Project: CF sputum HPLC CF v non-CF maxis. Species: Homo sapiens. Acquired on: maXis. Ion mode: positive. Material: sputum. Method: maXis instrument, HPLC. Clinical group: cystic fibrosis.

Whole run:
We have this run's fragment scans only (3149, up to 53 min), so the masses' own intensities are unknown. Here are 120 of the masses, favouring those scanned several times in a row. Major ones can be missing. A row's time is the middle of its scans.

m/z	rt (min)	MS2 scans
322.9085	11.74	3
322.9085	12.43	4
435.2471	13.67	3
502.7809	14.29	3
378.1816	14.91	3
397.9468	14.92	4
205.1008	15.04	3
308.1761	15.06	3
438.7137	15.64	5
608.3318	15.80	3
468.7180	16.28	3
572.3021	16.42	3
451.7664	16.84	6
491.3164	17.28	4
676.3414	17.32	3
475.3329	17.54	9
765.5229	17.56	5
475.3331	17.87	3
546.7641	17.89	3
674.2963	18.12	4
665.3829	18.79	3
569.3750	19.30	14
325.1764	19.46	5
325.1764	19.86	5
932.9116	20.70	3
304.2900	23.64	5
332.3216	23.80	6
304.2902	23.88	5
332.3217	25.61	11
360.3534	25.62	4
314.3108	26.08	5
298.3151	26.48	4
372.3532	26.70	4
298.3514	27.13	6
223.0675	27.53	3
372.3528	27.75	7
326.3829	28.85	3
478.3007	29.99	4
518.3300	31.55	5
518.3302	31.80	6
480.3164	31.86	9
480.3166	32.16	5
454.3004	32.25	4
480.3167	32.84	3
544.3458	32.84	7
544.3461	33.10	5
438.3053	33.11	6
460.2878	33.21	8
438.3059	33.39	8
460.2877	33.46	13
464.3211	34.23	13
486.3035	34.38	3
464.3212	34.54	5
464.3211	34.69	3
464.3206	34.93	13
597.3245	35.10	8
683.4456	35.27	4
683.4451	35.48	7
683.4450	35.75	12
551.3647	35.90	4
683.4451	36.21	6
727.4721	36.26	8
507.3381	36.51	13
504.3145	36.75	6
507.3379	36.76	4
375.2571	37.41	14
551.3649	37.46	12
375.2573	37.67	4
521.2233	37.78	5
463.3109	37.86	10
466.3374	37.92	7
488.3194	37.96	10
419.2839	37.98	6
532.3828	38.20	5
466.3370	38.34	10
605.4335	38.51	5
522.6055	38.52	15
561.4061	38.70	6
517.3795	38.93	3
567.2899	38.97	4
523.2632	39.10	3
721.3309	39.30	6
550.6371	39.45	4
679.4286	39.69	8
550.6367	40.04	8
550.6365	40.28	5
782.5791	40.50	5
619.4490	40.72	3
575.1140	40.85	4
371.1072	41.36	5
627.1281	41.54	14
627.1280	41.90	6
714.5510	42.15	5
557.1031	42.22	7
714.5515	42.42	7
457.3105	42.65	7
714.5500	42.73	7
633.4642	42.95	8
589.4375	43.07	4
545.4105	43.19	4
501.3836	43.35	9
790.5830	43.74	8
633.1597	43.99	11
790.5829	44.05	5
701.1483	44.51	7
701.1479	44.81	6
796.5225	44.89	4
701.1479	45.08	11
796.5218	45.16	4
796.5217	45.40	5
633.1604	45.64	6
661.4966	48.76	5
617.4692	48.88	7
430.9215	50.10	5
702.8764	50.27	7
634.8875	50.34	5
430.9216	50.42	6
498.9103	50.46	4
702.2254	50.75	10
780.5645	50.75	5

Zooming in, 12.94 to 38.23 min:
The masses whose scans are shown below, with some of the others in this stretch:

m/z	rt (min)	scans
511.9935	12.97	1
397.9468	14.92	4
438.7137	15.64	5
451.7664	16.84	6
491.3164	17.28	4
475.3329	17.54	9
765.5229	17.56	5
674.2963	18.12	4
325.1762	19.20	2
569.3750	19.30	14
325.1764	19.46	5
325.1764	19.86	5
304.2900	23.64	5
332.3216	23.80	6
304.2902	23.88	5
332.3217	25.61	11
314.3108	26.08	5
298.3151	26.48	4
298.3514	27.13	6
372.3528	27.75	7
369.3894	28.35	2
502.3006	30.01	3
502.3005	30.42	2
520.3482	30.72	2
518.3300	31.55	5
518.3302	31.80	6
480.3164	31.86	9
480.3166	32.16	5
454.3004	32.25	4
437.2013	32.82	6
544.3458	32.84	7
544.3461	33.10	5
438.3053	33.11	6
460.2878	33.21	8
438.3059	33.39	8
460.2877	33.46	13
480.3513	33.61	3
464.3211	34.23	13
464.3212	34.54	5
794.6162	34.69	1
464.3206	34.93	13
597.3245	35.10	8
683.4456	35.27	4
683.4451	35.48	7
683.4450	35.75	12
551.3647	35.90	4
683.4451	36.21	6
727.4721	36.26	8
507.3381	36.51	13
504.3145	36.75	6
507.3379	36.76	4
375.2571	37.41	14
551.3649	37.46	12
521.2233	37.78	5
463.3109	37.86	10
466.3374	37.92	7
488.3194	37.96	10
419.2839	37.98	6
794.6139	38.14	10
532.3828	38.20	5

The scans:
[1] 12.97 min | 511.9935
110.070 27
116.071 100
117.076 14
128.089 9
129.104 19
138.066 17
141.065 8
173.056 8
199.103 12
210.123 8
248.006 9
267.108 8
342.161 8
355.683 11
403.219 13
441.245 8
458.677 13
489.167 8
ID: Tentative composition C18H20Br2N5O3+.
Candidates for C18H19Br2N5O3 [M+H]+, with the chance of each:
  CC(ON=C1c2ncncc2-c2c(O)c(Br)cc(Br)c21)C(=O)NCCN(C)C (in silico): 0.06
  CC(ON=C1c2ncncc2-c2cc(Br)c(O)c(Br)c21)C(=O)NCCN(C)C (in silico): 0.04
  something else: 0.90
Fragment ions:
  110.070: C5H8N3+
  116.071: C5H10NO2+
  138.066: C6H8N3O+
  141.065: C6H9N2O2+
  210.123: C10H16N3O2+

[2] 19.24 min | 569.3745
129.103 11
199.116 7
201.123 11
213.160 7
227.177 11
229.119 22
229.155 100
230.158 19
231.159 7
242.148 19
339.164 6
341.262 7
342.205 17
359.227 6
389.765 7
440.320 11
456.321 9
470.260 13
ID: Tentative composition C27H49N6O7+.
Fragment ions:
  129.103: C6H13N2O+
  201.123: C9H17N2O3+
  213.160: C11H21N2O2+
  229.155: C11H21N2O3+
  242.148: C11H20N3O3+
  341.262: C16H33N6O2+
  342.205: C16H28N3O5+
  440.320: C22H42N5O4+
  456.321: C22H42N5O5+
  470.260: C21H36N5O7+ loss of C6H13N

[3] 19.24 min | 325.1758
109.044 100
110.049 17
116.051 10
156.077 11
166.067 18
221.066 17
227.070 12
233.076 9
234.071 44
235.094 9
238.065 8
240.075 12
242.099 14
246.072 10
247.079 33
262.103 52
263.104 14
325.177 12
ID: Likely Citalopram, CN(C)CCCC1(c2ccc(F)cc2)OCc2cc(C#N)ccc21 (C20H21FN2O, [M+H]+). Class: Benzene and substituted derivatives.
Candidates for C20H21FN2O [M+H]+, with the chance of each:
  Citalopram, CN(C)CCCC1(c2ccc(F)cc2)OCc2cc(C#N)ccc21: 0.84
  something else: 0.16
Fragment ions:
  109.044: C7H6F+ fluorobenzyl
  166.067: C9H9FNO+
  233.076: C17H10F+
  238.065: C15H9FNO+ from *C1(c2ccc(F)cc2)OCc2cc(C#N)ccc21
  242.099: C15H13FNO+ loss of C5H9N
  262.103: C18H13FN+

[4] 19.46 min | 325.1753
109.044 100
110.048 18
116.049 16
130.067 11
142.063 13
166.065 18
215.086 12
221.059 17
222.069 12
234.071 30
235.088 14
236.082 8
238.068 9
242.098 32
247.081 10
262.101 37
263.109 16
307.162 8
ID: [M+H]+ of C20H21FN2O; best candidate, uncertain: Citalopram, CN(C)CCCC1(c2ccc(F)cc2)OCc2cc(C#N)ccc21. Class: Benzene and substituted derivatives.
Candidates for C20H21FN2O [M+H]+, with the chance of each:
  Citalopram, CN(C)CCCC1(c2ccc(F)cc2)OCc2cc(C#N)ccc21: 0.56
  something else: 0.44
Fragment ions:
  109.044: C7H6F+
  130.067: C6H9FNO+
  142.063: C10H8N+
  222.069: C15H9FN+
  235.088: C15H11N2O+ loss of C5H11F
  238.068: C15H9FNO+ loss of C5H13N
  242.098: C15H13FNO+ loss of C5H9N
  262.101: C18H13FN+
  307.162: C20H20FN2+ loss of H2O

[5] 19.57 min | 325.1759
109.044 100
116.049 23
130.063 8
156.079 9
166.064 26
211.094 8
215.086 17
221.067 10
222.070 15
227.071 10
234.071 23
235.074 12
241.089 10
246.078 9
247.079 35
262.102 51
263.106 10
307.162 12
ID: Likely Citalopram, CN(C)CCCC1(c2ccc(F)cc2)OCc2cc(C#N)ccc21 (C20H21FN2O, [M+H]+). Class: Benzene and substituted derivatives.
Candidates for C20H21FN2O [M+H]+, with the chance of each:
  Citalopram, CN(C)CCCC1(c2ccc(F)cc2)OCc2cc(C#N)ccc21: 0.84
  something else: 0.16
Fragment ions:
  109.044: C7H6F+ fluorobenzyl
  130.063: C9H8N+
  222.070: C15H9FN+
  262.102: C18H13FN+
  307.162: C20H20FN2+ loss of H2O

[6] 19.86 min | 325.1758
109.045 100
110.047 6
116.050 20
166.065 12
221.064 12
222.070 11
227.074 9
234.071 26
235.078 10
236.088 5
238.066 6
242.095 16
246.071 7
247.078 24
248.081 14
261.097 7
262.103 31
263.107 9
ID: Likely Citalopram, CN(C)CCCC1(c2ccc(F)cc2)OCc2cc(C#N)ccc21 (C20H21FN2O, [M+H]+). Class: Benzene and substituted derivatives.
Candidates for C20H21FN2O [M+H]+, with the chance of each:
  Citalopram, CN(C)CCCC1(c2ccc(F)cc2)OCc2cc(C#N)ccc21: 0.87
  something else: 0.13
Fragment ions:
  109.045: C7H6F+ fluorobenzyl
  222.070: C15H9FN+
  236.088: C16H11FN+ loss of C4H11NO
  238.066: C15H9FNO+ from *C1(c2ccc(F)cc2)OCc2cc(C#N)ccc21
  242.095: C15H13FNO+ loss of C5H9N
  262.103: C18H13FN+

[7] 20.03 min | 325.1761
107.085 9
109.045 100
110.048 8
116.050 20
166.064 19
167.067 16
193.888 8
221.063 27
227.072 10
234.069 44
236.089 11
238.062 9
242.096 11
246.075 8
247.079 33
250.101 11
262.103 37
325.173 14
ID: Likely Citalopram, CN(C)CCCC1(c2ccc(F)cc2)OCc2cc(C#N)ccc21 (C20H21FN2O, [M+H]+). Class: Benzene and substituted derivatives.
Candidates for C20H21FN2O [M+H]+, with the chance of each:
  Citalopram, CN(C)CCCC1(c2ccc(F)cc2)OCc2cc(C#N)ccc21: 0.83
  something else: 0.17
Fragment ions:
  109.045: C7H6F+ fluorobenzyl
  236.089: C16H11FN+ loss of C4H11NO
  242.096: C15H13FNO+ loss of C5H9N
  250.101: C17H13FN+ loss of C3H9NO
  262.103: C18H13FN+
  325.173: C20H22FN2O+ (precursor)

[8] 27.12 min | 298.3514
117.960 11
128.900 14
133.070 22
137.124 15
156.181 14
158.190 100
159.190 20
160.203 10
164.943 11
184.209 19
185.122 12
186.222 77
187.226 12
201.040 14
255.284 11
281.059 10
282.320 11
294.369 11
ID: Ion formula C20H44N+; adduct and structure open.

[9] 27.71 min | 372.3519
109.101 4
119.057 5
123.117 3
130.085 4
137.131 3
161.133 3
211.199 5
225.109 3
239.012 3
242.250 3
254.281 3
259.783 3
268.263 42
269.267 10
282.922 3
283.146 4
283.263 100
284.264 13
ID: [M]+ of C22H46NO3; a weak lead is 2-hexadecanoyloxyethyl-(2-hydroxyethyl)-dimethylazanium, CCCCCCCCCCCCCCCC(=O)OCC[N+](C)(C)CCO or something close to it.
Fragment ions:
  109.101: C8H13+
  268.263: C17H34NO+
  283.263: C18H35O2+ loss of C4H11NO

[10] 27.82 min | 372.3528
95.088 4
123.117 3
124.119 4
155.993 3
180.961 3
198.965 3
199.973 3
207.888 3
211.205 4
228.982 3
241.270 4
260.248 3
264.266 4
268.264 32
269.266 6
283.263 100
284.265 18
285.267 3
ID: [M]+ of C22H46NO3; a weak lead is 2-hexadecanoyloxyethyl-(2-hydroxyethyl)-dimethylazanium, CCCCCCCCCCCCCCCC(=O)OCC[N+](C)(C)CCO or something close to it.
Fragment ions:
  268.264: C17H34NO+
  283.263: C18H35O2+ loss of C4H11NO

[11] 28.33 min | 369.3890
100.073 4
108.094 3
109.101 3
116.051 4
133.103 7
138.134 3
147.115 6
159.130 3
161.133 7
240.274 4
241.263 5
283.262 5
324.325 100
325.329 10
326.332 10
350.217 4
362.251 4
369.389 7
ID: Tentative composition C23H49N2O+.
Candidates for C23H48N2O [M+H]+, with the chance of each:
  Stearamidopropyl dimethylamine, CCCCCCCCCCCCCCCCCC(=O)NCCCN(C)C: 0.33
  N-[3-(dimethylamino)propyl]-16-methylheptadecanamide, CC(C)CCCCCCCCCCCCCCC(=O)NCCCN(C)C: 0.16
  N-[1-(dimethylamino)propan-2-yl]octadecanamide, CCCCCCCCCCCCCCCCCC(=O)NC(C)CN(C)C: 0.03
  something else: 0.48
Fragment ions:
  147.115: C11H15+
  161.133: C12H17+
  241.263: C15H33N2+
  324.325: C21H42NO+ loss of C2H7N

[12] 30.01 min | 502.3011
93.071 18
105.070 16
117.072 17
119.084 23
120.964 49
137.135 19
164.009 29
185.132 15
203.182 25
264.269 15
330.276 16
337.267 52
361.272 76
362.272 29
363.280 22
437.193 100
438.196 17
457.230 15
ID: Tentative composition C25H44NO9+. The call may need more than this one scan.

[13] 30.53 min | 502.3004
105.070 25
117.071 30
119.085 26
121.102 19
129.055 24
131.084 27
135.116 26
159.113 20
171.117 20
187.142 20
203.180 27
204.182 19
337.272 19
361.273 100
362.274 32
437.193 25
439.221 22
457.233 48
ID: Tentative composition C25H44NO9+. The call may need more than this one scan.
Fragment ions:
  105.070: C8H9+
  117.071: C9H9+
  119.085: C9H11+
  121.102: C9H13+
  129.055: C6H9O3+
  131.084: C10H11+
  135.116: C10H15+
  171.117: C13H15+
  203.180: C15H23+
  337.272: C21H37O3+
  361.273: C23H37O3+

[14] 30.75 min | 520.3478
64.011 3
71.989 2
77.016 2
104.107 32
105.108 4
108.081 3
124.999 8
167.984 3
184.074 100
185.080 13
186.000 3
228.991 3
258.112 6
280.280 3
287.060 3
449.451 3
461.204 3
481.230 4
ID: Likely formula C26H50NO7P ([M+H]+, ion C26H51NO7P+). Class: Glycerophospholipids.
Fragment ions:
  104.107: C5H14NO+
  124.999: C2H6O4P+

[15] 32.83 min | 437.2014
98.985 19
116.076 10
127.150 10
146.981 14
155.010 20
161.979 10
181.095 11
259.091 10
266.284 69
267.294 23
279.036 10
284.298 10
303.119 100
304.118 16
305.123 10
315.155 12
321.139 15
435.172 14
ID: Tentative composition C20H29N4O7+. The call may need more than this one scan.
Fragment ions:
  181.095: C9H13N2O2+
  259.091: C10H15N2O6+
  279.036: C10H7N4O6+
  304.118: C16H18NO5+
  321.139: C11H21N4O7+

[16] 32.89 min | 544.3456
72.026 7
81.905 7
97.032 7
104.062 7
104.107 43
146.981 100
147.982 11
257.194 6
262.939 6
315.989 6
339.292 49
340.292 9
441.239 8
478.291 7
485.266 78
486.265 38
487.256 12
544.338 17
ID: Tentatively the lipid LPC 18:1 (C26H52NO7P, [M+Na]+).
Fragment ions:
  104.107: C5H14NO+
  146.981: C2H5NaO4P+
  485.266: C23H43NaO7P+ loss of C3H9N
  544.338: C26H52NNaO7P+ (precursor)

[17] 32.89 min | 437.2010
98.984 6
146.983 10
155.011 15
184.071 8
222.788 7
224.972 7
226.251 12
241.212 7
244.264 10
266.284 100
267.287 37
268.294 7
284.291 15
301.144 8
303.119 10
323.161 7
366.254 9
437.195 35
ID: Tentative composition C20H29N4O7+. The call may need more than this one scan. Much of the strong signal is not assigned to this ion.

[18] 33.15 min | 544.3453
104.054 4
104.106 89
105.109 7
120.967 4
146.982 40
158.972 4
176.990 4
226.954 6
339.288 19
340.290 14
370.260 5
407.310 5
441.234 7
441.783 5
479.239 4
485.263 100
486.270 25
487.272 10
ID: Tentatively the lipid LPC 18:1 (C26H52NO7P, [M+Na]+).
Fragment ions:
  104.106: C5H14NO+
  120.967: C2H2O4P+
  441.234: C21H39NaO6P+
  485.263: C23H43NaO7P+ loss of C3H9N

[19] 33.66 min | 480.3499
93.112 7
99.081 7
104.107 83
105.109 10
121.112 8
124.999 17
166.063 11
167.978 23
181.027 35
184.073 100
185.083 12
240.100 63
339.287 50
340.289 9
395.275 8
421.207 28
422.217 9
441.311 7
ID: Likely formula C24H50NO6P ([M+H]+, ion C24H51NO6P+). Class: Glycerophospholipids.
Fragment ions:
  99.081: C6H11O+
  104.107: C5H14NO+
  124.999: C2H6O4P+
  339.287: C21H39O3+

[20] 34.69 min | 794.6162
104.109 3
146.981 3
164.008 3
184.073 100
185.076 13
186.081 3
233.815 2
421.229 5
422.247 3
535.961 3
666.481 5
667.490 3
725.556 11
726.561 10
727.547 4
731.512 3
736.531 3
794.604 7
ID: Likely formula C46H84NO7P ([M+H]+, ion C46H85NO7P+). Class: Glycerophospholipids.
Fragment ions:
  666.481: C38H69NO6P+
  794.604: C46H85NO7P+ (precursor)

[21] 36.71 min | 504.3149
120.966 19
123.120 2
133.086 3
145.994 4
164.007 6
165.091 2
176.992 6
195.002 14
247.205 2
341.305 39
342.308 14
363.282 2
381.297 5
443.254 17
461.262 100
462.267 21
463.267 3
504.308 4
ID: Tentative composition C25H46NO9+. The call may need more than this one scan.
Fragment ions:
  341.305: C21H41O3+
  381.297: C23H41O4+

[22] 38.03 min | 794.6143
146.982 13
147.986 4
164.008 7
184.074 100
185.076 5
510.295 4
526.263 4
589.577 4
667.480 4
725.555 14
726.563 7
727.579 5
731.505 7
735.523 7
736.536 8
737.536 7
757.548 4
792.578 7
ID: Tentative composition C46H85NO7P+. A better scan would help confirm this.
Fragment ions:
  146.982: C4H4O4P+
  510.295: C27H45NO6P+
  735.523: C43H76O7P+ loss of C3H9N

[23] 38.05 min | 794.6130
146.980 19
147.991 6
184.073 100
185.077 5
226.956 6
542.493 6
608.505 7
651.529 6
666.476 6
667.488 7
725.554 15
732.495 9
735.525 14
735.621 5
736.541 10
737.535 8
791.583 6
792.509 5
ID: Tentative composition C46H85NO7P+. A better scan would help confirm this.
Fragment ions:
  542.493: C36H64NO2+
  608.505: C33H71NO6P+
  666.476: C38H69NO6P+
  735.525: C43H76O7P+ loss of C3H9N

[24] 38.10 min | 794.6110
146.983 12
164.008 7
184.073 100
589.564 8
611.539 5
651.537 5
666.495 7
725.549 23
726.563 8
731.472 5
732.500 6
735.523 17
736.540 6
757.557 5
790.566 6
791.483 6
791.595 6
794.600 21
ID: Likely formula C46H84NO7P ([M+H]+, ion C46H85NO7P+).
Fragment ions:
  146.983: C4H4O4P+
  164.008: C4H7NO4P+
  611.539: C41H71O3+
  725.549: C42H78O7P+ loss of C4H7N
  735.523: C43H76O7P+ loss of C3H9N
  794.600: C46H85NO7P+ (precursor)

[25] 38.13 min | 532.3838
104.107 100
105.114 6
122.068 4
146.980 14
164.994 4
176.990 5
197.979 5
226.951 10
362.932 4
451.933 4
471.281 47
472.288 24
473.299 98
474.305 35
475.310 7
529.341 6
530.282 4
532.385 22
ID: Tentative composition C28H54NO8+. The call may need more than this one scan.

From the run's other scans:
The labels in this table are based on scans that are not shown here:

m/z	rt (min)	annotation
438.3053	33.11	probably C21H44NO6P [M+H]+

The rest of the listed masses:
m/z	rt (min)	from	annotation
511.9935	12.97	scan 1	tentatively C18H20Br2N5O3+
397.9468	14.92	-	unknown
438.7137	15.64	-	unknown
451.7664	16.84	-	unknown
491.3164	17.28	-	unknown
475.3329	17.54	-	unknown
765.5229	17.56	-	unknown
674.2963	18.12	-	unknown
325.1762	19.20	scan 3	likely Citalopram, C20H21FN2O [M+H]+
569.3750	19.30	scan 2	tentatively C27H49N6O7+
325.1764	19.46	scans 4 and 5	likely Citalopram, C20H21FN2O [M+H]+
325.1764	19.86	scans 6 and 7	likely Citalopram, C20H21FN2O [M+H]+
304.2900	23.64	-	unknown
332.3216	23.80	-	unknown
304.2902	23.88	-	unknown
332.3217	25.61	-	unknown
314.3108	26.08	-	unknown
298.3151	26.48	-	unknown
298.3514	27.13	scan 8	probably C20H44N+
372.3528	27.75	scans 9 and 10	tentatively 2-hexadecanoyloxyethyl-(2-hydroxyethyl)-dimethylazanium or an isomer, C22H46NO3 [M]+
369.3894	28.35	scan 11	tentatively C23H49N2O+
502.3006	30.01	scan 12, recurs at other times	tentatively C25H44NO9+ (perhaps background, or a peak's tail)
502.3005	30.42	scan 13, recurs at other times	tentatively C25H44NO9+ (perhaps background, or a peak's tail)
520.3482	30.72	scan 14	probably C26H50NO7P [M+H]+
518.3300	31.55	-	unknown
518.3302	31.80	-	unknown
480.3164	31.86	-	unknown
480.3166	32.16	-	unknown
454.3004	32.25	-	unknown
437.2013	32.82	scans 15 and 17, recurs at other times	tentatively C20H29N4O7+ (perhaps background, or a peak's tail)
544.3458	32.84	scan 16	tentatively LPC 18:1, C26H52NO7P [M+Na]+
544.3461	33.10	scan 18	tentatively LPC 18:1, C26H52NO7P [M+Na]+
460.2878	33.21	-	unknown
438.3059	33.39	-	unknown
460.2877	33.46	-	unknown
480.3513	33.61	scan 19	probably C24H50NO6P [M+H]+
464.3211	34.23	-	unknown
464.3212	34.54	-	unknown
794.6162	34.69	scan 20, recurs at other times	probably C46H84NO7P [M+H]+ (perhaps background, or a peak's tail)
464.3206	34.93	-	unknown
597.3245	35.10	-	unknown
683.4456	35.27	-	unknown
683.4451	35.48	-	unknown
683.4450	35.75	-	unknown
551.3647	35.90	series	likely a PEG-type polymer or detergent, one of a series with steps of C2H4O
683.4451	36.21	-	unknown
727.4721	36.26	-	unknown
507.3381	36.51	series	likely a PEG-type polymer or detergent, one of a series with steps of C2H4O
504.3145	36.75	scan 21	tentatively C25H46NO9+
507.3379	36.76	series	likely a PEG-type polymer or detergent, one of a series with steps of C2H4O
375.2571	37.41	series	likely a PEG-type polymer or detergent, one of a series with steps of C2H4O
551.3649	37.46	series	likely a PEG-type polymer or detergent, one of a series with steps of C2H4O
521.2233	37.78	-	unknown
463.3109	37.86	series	likely a PEG-type polymer or detergent, one of a series with steps of C2H4O
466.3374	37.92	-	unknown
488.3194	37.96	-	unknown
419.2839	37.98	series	likely a PEG-type polymer or detergent, one of a series with steps of C2H4O
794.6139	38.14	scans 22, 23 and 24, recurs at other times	probably C46H84NO7P [M+H]+ (perhaps background, or a peak's tail)
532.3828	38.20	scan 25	tentatively C28H54NO8+